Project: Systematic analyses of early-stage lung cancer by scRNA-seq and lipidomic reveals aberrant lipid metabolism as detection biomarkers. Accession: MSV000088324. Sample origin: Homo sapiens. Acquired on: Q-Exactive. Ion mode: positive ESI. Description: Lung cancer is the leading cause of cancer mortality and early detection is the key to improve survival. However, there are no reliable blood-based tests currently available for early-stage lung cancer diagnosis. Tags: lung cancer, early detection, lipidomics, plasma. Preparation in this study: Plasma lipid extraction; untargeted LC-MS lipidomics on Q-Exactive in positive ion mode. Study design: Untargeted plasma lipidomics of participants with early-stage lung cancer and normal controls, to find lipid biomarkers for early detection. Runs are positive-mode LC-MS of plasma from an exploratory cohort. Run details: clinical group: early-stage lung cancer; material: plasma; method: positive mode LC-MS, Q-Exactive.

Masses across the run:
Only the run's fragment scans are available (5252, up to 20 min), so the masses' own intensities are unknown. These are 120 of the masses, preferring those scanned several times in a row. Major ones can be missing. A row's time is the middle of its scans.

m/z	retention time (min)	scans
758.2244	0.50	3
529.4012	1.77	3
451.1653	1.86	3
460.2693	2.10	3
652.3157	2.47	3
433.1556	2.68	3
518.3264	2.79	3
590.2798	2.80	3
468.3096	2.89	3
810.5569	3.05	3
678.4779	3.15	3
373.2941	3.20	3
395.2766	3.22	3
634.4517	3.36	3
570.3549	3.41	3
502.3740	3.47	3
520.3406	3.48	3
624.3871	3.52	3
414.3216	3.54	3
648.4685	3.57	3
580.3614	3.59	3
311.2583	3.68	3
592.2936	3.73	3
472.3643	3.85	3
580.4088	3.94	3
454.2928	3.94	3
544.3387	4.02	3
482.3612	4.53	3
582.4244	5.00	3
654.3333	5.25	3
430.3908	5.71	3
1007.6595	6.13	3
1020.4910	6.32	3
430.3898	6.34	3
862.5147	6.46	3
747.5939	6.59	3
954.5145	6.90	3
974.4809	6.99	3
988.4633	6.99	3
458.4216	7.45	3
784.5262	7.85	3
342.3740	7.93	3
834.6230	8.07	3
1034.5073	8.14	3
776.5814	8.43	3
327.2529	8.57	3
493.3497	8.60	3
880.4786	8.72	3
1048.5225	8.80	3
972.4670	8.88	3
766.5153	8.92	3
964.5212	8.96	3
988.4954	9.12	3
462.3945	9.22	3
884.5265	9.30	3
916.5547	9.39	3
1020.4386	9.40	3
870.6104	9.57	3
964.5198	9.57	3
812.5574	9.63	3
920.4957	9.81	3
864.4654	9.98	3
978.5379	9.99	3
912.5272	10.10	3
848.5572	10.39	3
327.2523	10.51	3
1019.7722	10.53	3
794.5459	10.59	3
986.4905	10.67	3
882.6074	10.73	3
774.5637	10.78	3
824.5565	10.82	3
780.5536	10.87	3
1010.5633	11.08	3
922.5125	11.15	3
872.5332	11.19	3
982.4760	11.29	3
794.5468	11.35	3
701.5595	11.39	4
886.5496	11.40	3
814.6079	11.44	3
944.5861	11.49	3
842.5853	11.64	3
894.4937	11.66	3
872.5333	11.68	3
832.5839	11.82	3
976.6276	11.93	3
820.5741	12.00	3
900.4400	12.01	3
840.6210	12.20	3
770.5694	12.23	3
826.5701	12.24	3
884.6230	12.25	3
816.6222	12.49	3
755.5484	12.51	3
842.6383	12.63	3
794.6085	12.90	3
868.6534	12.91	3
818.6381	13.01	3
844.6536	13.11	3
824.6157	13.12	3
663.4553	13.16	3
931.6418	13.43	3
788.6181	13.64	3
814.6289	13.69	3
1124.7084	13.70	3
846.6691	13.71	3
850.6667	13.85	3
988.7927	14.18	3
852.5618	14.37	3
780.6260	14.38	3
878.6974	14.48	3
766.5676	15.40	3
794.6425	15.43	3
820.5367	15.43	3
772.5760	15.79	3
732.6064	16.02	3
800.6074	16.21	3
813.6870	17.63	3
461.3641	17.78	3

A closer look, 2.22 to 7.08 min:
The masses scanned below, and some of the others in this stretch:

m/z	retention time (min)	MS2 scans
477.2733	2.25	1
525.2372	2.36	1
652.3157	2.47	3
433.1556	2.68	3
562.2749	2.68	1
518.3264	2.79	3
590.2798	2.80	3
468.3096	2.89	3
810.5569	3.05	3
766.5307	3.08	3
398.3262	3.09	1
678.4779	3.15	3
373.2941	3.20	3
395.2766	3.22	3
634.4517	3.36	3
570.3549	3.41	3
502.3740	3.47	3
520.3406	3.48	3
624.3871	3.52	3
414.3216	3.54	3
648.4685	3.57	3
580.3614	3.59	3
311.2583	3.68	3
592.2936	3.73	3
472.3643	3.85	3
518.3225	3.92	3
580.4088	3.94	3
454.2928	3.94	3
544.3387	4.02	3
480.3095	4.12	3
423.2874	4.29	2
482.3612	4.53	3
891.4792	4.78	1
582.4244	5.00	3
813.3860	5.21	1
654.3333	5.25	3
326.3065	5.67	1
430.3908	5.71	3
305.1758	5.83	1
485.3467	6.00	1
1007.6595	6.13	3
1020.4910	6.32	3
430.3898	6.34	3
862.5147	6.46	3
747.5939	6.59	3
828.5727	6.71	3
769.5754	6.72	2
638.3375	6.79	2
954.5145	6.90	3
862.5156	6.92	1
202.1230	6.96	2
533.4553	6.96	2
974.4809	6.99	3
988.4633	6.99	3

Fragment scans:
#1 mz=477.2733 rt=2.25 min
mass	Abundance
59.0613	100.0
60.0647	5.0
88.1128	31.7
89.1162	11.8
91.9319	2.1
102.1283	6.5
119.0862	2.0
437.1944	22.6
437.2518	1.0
Low-mass fragments fit 102.1283 C6H16N+, 88.1128 C5H14N+, 59.0613 C2H7N2+.

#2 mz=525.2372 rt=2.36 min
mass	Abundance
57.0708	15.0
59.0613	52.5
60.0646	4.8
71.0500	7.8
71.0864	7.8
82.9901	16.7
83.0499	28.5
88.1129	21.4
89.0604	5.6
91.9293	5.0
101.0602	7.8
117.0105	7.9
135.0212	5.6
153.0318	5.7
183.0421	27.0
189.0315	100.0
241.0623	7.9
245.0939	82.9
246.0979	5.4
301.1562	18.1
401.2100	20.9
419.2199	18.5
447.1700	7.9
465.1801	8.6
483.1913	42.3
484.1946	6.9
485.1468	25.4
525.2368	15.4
Neutral losses: C3H6 to 483.1913. Low-mass fragments fit 89.0604 C4H9O2+, 88.1129 C5H14N+, 83.0499 C5H7O+, 71.0864 C5H11+, 71.0500 C4H7O+, 59.0613 C2H7N2+, 57.0708 C4H9+.

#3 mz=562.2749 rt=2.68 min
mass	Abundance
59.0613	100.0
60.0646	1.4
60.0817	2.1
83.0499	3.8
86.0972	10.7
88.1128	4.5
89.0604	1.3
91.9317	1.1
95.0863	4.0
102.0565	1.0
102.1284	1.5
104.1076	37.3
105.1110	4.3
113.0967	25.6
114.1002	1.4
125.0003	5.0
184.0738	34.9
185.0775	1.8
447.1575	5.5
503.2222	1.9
Low-mass fragments fit 104.1076 C5H14NO+, 86.0972 C5H12N+, 59.0613 C2H7N2+. Often a marker: 104.1076 (choline); isomers are possible.

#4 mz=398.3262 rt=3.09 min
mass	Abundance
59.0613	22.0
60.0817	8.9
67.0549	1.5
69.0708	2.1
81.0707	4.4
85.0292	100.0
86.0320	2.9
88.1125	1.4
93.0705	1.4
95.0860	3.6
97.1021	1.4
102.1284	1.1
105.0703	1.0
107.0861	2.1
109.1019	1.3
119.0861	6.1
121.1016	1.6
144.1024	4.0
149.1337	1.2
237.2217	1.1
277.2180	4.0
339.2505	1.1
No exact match. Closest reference: CAR 16:0 ([M+H]+ 400.3421), shifted by -2.0157 (-H2). Ion C23H44NO4+, neutral C23H43NO4. Likely change: two fewer hydrogens (one more ring or double bond). The formula is firmer than the structure.
Peak assignments: 60.0817: C3H10N+ | 67.0549: C5H7+ | 69.0708: C5H9+ | 81.0707: C6H9+ | 85.0292: C4H5O2+ | 93.0705: C7H9+ | 95.0860: C7H11+ | 144.1024: C7H14NO2+

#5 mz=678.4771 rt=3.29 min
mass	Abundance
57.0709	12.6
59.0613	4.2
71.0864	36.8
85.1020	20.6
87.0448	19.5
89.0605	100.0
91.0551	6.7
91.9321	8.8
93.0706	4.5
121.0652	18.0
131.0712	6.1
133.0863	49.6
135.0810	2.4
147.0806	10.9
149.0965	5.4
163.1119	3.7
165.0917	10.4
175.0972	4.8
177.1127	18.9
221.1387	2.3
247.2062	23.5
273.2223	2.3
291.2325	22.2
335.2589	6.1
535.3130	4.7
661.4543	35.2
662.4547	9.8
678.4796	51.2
C35H68NO11+; most likely C35H64O11 as [M+NH4]+. No structure assigned. Estimated probability 0.96. Class: Phenol ethers.
Candidates for C35H64O11 [M+NH4]+, with the chance of each: CCCCCCCCCc1ccc(OCCOCCOCCOCCOCCOCCOCCOCCOCCOCCO)cc1, p=0.29 | CCCCCCC(C)(C)c1ccc(OCCOCCOCCOCCOCCOCCOCCOCCOCCOCCO)cc1, p=0.14 | CC(C)C(C)CC(C)(C)c1ccc(OCCOCCOCCOCCOCCOCCOCCOCCOCCOCCO)cc1, p=0.06 | CC(C)CCCCCCc1ccc(OCCOCCOCCOCCOCCOCCOCCOCCOCCOCCO)cc1, p=0.03 | not listed, p=0.48
Peak assignments: 57.0709: C4H9+ | 71.0864: C5H11+ | 85.1020: C6H13+ | 87.0448: C4H7O2+ | 89.0605: C4H9O2+ | 91.0551: C7H7+ | 93.0706: C7H9+ | 121.0652: C8H9O+ | 131.0712: C6H11O3+ | 133.0863: C6H13O3+ | 147.0806: C10H11O+ | 149.0965: C10H13O+ | 165.0917: C10H13O2+ | 175.0972: C8H15O4+ | 177.1127: C8H17O4+ | 247.2062: C17H27O+ | 291.2325: C19H31O2+ | 335.2589: C21H35O3+ | 535.3130: C26H47O11+ | 661.4543: C35H65O11+ (loss of NH3) | 678.4796: C35H68NO11+ (precursor)

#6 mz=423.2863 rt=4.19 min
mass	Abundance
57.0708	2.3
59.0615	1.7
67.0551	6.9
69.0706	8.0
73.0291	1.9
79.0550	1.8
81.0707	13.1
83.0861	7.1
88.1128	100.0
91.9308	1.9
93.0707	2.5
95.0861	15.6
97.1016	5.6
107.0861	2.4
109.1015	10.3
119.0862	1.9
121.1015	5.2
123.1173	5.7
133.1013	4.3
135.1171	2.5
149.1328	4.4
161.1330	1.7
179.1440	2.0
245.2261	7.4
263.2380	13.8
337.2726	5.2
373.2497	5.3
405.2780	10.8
Formula C23H38N2O5 ([M+H]+), rings plus double bonds: 6. No structure assigned.
Peak assignments: 67.0551: C5H7+ | 69.0706: C5H9+ | 81.0707: C6H9+ | 83.0861: C6H11+ | 88.1128: C5H14N+ | 95.0861: C7H11+ | 97.1016: C7H13+ | 109.1015: C8H13+ | 121.1015: C9H13+ | 123.1173: C9H15+ | 133.1013: C10H13+ | 149.1328: C11H17+ | 263.2380: C18H31O+ | 373.2497: C22H33N2O3+ | 405.2780: C23H37N2O4+ (loss of H2O)

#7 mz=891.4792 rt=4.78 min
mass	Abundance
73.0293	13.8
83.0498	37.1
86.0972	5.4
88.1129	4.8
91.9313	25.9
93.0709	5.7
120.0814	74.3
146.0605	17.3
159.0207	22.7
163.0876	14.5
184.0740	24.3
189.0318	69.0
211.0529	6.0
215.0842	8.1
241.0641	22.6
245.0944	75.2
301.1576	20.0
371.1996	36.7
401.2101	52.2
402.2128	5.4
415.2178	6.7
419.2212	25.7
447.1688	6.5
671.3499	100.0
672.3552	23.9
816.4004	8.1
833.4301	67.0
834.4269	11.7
Low-mass fragments fit 120.0814 C8H10N+, 93.0709 C7H9+, 86.0972 C5H12N+, 73.0293 C3H5O2+. Often a marker: 120.0814 (phenylalanine immonium); isomers are possible.

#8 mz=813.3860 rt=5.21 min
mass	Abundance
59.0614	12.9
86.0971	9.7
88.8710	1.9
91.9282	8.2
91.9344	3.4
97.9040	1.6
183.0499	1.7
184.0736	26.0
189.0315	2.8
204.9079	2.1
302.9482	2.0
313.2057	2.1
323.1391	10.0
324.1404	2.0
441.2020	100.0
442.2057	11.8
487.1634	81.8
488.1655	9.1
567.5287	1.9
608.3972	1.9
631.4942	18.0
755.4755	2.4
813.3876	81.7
Low-mass fragments fit 86.0971 C5H12N+, 59.0614 C2H7N2+.

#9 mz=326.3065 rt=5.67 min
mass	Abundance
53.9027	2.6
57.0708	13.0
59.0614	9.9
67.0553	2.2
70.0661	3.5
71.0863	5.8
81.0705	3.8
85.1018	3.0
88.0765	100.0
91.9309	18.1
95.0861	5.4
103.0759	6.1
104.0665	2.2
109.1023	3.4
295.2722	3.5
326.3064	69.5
Level 3: related to the [M+H]+ ion of Palmitoylethanolamide, CCCCCCCCCCCCCCCC(=O)NCCO, with +C2H2 (+26.0157 Da). Likely C20H39NO2, observed as [M+H]+. The formula is firmer than the structure.
Peak assignments: 57.0708: C4H9+ | 67.0553: C5H7+ | 70.0661: C4H8N+ | 71.0863: C5H11+ | 81.0705: C6H9+ | 85.1018: C6H13+ | 88.0765: C4H10NO+ | 95.0861: C7H11+ | 109.1023: C8H13+ | 326.3064: C20H40NO2+ (precursor)

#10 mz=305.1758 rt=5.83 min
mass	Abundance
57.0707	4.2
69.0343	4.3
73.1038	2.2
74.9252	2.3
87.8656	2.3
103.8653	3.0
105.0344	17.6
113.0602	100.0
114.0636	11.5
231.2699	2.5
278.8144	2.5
The ion is C18H25O4+. Estimated probability 0.99.
Peak assignments: 57.0707: C4H9+ | 69.0343: C4H5O+ | 105.0344: C7H5O+ | 113.0602: C6H9O2+

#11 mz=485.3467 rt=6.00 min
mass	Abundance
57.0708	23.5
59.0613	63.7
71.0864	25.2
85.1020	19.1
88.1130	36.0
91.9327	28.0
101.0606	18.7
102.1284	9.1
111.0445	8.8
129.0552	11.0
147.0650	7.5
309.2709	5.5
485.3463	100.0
Low-mass fragments fit 102.1284 C6H16N+, 101.0606 C5H9O2+, 88.1130 C5H14N+, 85.1020 C6H13+, 71.0864 C5H11+, 59.0613 C2H7N2+, 57.0708 C4H9+.

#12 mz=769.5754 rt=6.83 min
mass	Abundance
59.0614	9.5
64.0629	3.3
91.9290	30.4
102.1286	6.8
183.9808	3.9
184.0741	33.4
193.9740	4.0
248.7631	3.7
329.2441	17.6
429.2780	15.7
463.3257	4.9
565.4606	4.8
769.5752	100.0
Low-mass fragments fit 102.1286 C6H16N+, 59.0614 C2H7N2+.

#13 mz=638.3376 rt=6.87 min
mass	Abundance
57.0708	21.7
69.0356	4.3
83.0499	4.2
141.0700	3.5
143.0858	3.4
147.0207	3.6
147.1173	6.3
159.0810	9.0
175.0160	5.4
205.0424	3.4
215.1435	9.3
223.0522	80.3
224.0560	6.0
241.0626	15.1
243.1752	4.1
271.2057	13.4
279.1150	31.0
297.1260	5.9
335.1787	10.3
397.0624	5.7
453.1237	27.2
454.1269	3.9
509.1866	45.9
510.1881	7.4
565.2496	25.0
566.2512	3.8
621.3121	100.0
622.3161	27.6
[M+NH4]+ of C33H50O7P2; best candidate, uncertain: CC(C)(C)c1ccc(OP2OCC3(CO2)COP(=O)(Oc2ccc(C(C)(C)C)cc2C(C)(C)C)OC3)c(C(C)(C)C)c1. Estimated probability 0.55.
Candidates for C33H50O7P2 [M+NH4]+, with the chance of each: CC(C)(C)c1ccc(OP2OCC3(CO2)COP(=O)(Oc2ccc(C(C)(C)C)cc2C(C)(C)C)OC3)c(C(C)(C)C)c1, p=0.55 | not listed, p=0.45
Peak assignments: 57.0708: C4H9+ | 83.0499: C5H7O+ | 147.1173: C11H15+ | 159.0810: C11H11O+ | 175.0160: C6H8O4P+ | 215.1435: C15H19O+ | 241.0626: C11H14O4P+ | 243.1752: C17H23O+ | 271.2057: C19H27O+ | 297.1260: C15H22O4P+ | 397.0624: C17H19O7P2+ | 453.1237: C21H27O7P2+ | 509.1866: C25H35O7P2+ | 565.2496: C29H43O7P2+ (loss of C4H11N) | 621.3121: C33H51O7P2+ (loss of NH3)

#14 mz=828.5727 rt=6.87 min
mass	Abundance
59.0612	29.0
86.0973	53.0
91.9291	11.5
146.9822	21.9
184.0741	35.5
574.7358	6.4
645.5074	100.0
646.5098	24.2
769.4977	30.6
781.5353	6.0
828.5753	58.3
A weak lead: PC 35:1;O2, C43H84NO10P, [M+Na]+. Estimated probability 0.58.
Peak assignments: 86.0973: C5H12N+ | 146.9822: C2H5NaO4P+ | 781.5353: C42H79NaO9P+ (loss of CH5NO) | 828.5753: C43H84NNaO10P+ (precursor)

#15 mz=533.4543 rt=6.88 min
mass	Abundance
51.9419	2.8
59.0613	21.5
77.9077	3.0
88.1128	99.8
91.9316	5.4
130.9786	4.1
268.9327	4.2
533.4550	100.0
The ion is C32H62NaO4+. Another ion of the same compound would help confirm this. Much of the strong signal is not assigned to this ion.

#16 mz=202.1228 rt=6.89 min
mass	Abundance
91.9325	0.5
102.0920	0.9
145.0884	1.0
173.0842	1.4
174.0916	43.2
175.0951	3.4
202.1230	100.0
[M+H]+ of C13H15NO; best candidate, uncertain: 6-ethoxy-2,4-dimethylquinoline, CCOc1ccc2nc(C)cc(C)c2c1. Estimated probability 0.67.
Candidates for C13H15NO [M+H]+, with the chance of each: 6-ethoxy-2,4-dimethylquinoline, CCOc1ccc2nc(C)cc(C)c2c1, p=0.67 | not listed, p=0.33
Peak assignments: 174.0916: C11H12NO+ (loss of C2H4) | 202.1230: C13H16NO+ (precursor)

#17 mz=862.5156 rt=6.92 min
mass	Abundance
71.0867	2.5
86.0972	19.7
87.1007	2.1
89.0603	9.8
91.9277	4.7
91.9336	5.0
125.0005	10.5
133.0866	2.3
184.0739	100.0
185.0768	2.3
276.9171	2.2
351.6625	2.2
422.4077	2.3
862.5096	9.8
Low-mass fragments fit 89.0603 C4H9O2+, 86.0972 C5H12N+.

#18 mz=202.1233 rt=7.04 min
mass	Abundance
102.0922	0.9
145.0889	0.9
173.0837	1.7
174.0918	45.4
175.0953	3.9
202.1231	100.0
[M+H]+ of C13H15NO; best candidate, uncertain: 6-ethoxy-2,4-dimethylquinoline, CCOc1ccc2nc(C)cc(C)c2c1. Estimated probability 0.67. Class: Quinolines and derivatives.
Candidates for C13H15NO [M+H]+, with the chance of each: 6-ethoxy-2,4-dimethylquinoline, CCOc1ccc2nc(C)cc(C)c2c1, p=0.67 | not listed, p=0.33
Peak assignments: 174.0918: C11H12NO+ (loss of C2H4) | 202.1231: C13H16NO+ (precursor)

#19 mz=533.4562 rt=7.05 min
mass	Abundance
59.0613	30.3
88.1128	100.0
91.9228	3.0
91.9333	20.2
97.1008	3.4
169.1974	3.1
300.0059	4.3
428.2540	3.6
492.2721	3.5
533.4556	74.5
The ion is C32H62NaO4+. Another ion of the same compound would help confirm this. Much of the strong signal is not assigned to this ion.

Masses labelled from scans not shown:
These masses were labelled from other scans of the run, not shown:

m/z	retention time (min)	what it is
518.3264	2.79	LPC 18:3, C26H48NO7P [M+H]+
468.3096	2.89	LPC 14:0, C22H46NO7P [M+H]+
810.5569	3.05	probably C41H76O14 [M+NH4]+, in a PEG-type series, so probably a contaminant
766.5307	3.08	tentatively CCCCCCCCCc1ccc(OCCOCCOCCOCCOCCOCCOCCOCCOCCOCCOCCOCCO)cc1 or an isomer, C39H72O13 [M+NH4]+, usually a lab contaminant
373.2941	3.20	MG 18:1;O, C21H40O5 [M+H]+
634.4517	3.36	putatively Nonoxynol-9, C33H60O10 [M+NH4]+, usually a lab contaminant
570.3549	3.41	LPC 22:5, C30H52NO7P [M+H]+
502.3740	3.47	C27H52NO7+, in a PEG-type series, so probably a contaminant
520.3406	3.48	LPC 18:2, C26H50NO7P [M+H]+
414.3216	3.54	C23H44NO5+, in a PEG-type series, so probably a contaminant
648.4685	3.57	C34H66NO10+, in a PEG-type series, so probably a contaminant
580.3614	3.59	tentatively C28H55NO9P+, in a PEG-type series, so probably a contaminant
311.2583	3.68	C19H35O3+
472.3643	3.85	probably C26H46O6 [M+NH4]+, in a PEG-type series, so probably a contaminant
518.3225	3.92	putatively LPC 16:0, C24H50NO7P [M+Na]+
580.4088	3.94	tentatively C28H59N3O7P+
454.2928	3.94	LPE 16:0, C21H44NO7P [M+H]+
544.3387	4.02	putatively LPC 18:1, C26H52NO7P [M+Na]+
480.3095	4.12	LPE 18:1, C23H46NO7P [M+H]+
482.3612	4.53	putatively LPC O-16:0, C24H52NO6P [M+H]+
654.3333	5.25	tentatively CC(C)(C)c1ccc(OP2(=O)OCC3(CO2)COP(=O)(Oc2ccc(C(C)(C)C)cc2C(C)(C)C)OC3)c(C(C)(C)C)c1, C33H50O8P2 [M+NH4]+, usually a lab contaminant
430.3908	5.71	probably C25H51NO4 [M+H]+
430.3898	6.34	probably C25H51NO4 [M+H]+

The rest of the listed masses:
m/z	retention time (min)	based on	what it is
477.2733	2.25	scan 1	unknown
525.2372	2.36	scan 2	unknown
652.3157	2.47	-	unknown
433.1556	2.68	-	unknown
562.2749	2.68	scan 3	unknown
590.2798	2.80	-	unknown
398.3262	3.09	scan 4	probably C23H43NO4 [M+H]+
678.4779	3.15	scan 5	probably C35H64O11 [M+NH4]+, in a PEG-type series, so probably a contaminant
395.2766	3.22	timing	probably [M+Na]+ of the molecule that gives 373.2941 (MG 18:1;O)
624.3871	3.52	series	likely an ethoxylated polymer, one of a series with steps of C2H4O
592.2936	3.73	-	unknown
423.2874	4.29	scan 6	probably C23H38N2O5 [M+H]+
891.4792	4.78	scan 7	unknown
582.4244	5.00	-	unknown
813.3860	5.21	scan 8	unknown
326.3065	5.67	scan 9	probably C20H39NO2 [M+H]+
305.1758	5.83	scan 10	C18H25O4+
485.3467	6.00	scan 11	unknown
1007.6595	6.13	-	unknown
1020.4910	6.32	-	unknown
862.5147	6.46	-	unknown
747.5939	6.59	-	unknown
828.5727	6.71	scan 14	tentatively PC 35:1;O2, C43H84NO10P [M+Na]+
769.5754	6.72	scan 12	unknown
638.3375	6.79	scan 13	tentatively CC(C)(C)c1ccc(OP2OCC3(CO2)COP(=O)(Oc2ccc(C(C)(C)C)cc2C(C)(C)C)OC3)c(C(C)(C)C)c1, C33H50O7P2 [M+NH4]+, usually a lab contaminant
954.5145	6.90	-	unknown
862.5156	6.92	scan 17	unknown
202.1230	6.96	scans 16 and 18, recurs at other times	tentatively 6-ethoxy-2,4-dimethylquinoline, C13H15NO [M+H]+ (perhaps background, or a peak's tail)
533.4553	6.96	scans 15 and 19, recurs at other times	probably C32H62NaO4+ (the spectrum may be mixed) (perhaps background, or a peak's tail)
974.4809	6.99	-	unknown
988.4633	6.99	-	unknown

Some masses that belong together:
- At 3.20 min, 2 masses probably come from one molecule, MG 18:1;O (C21H40O5): 373.2941 [M+H]+ and 395.2766 [M+Na]+.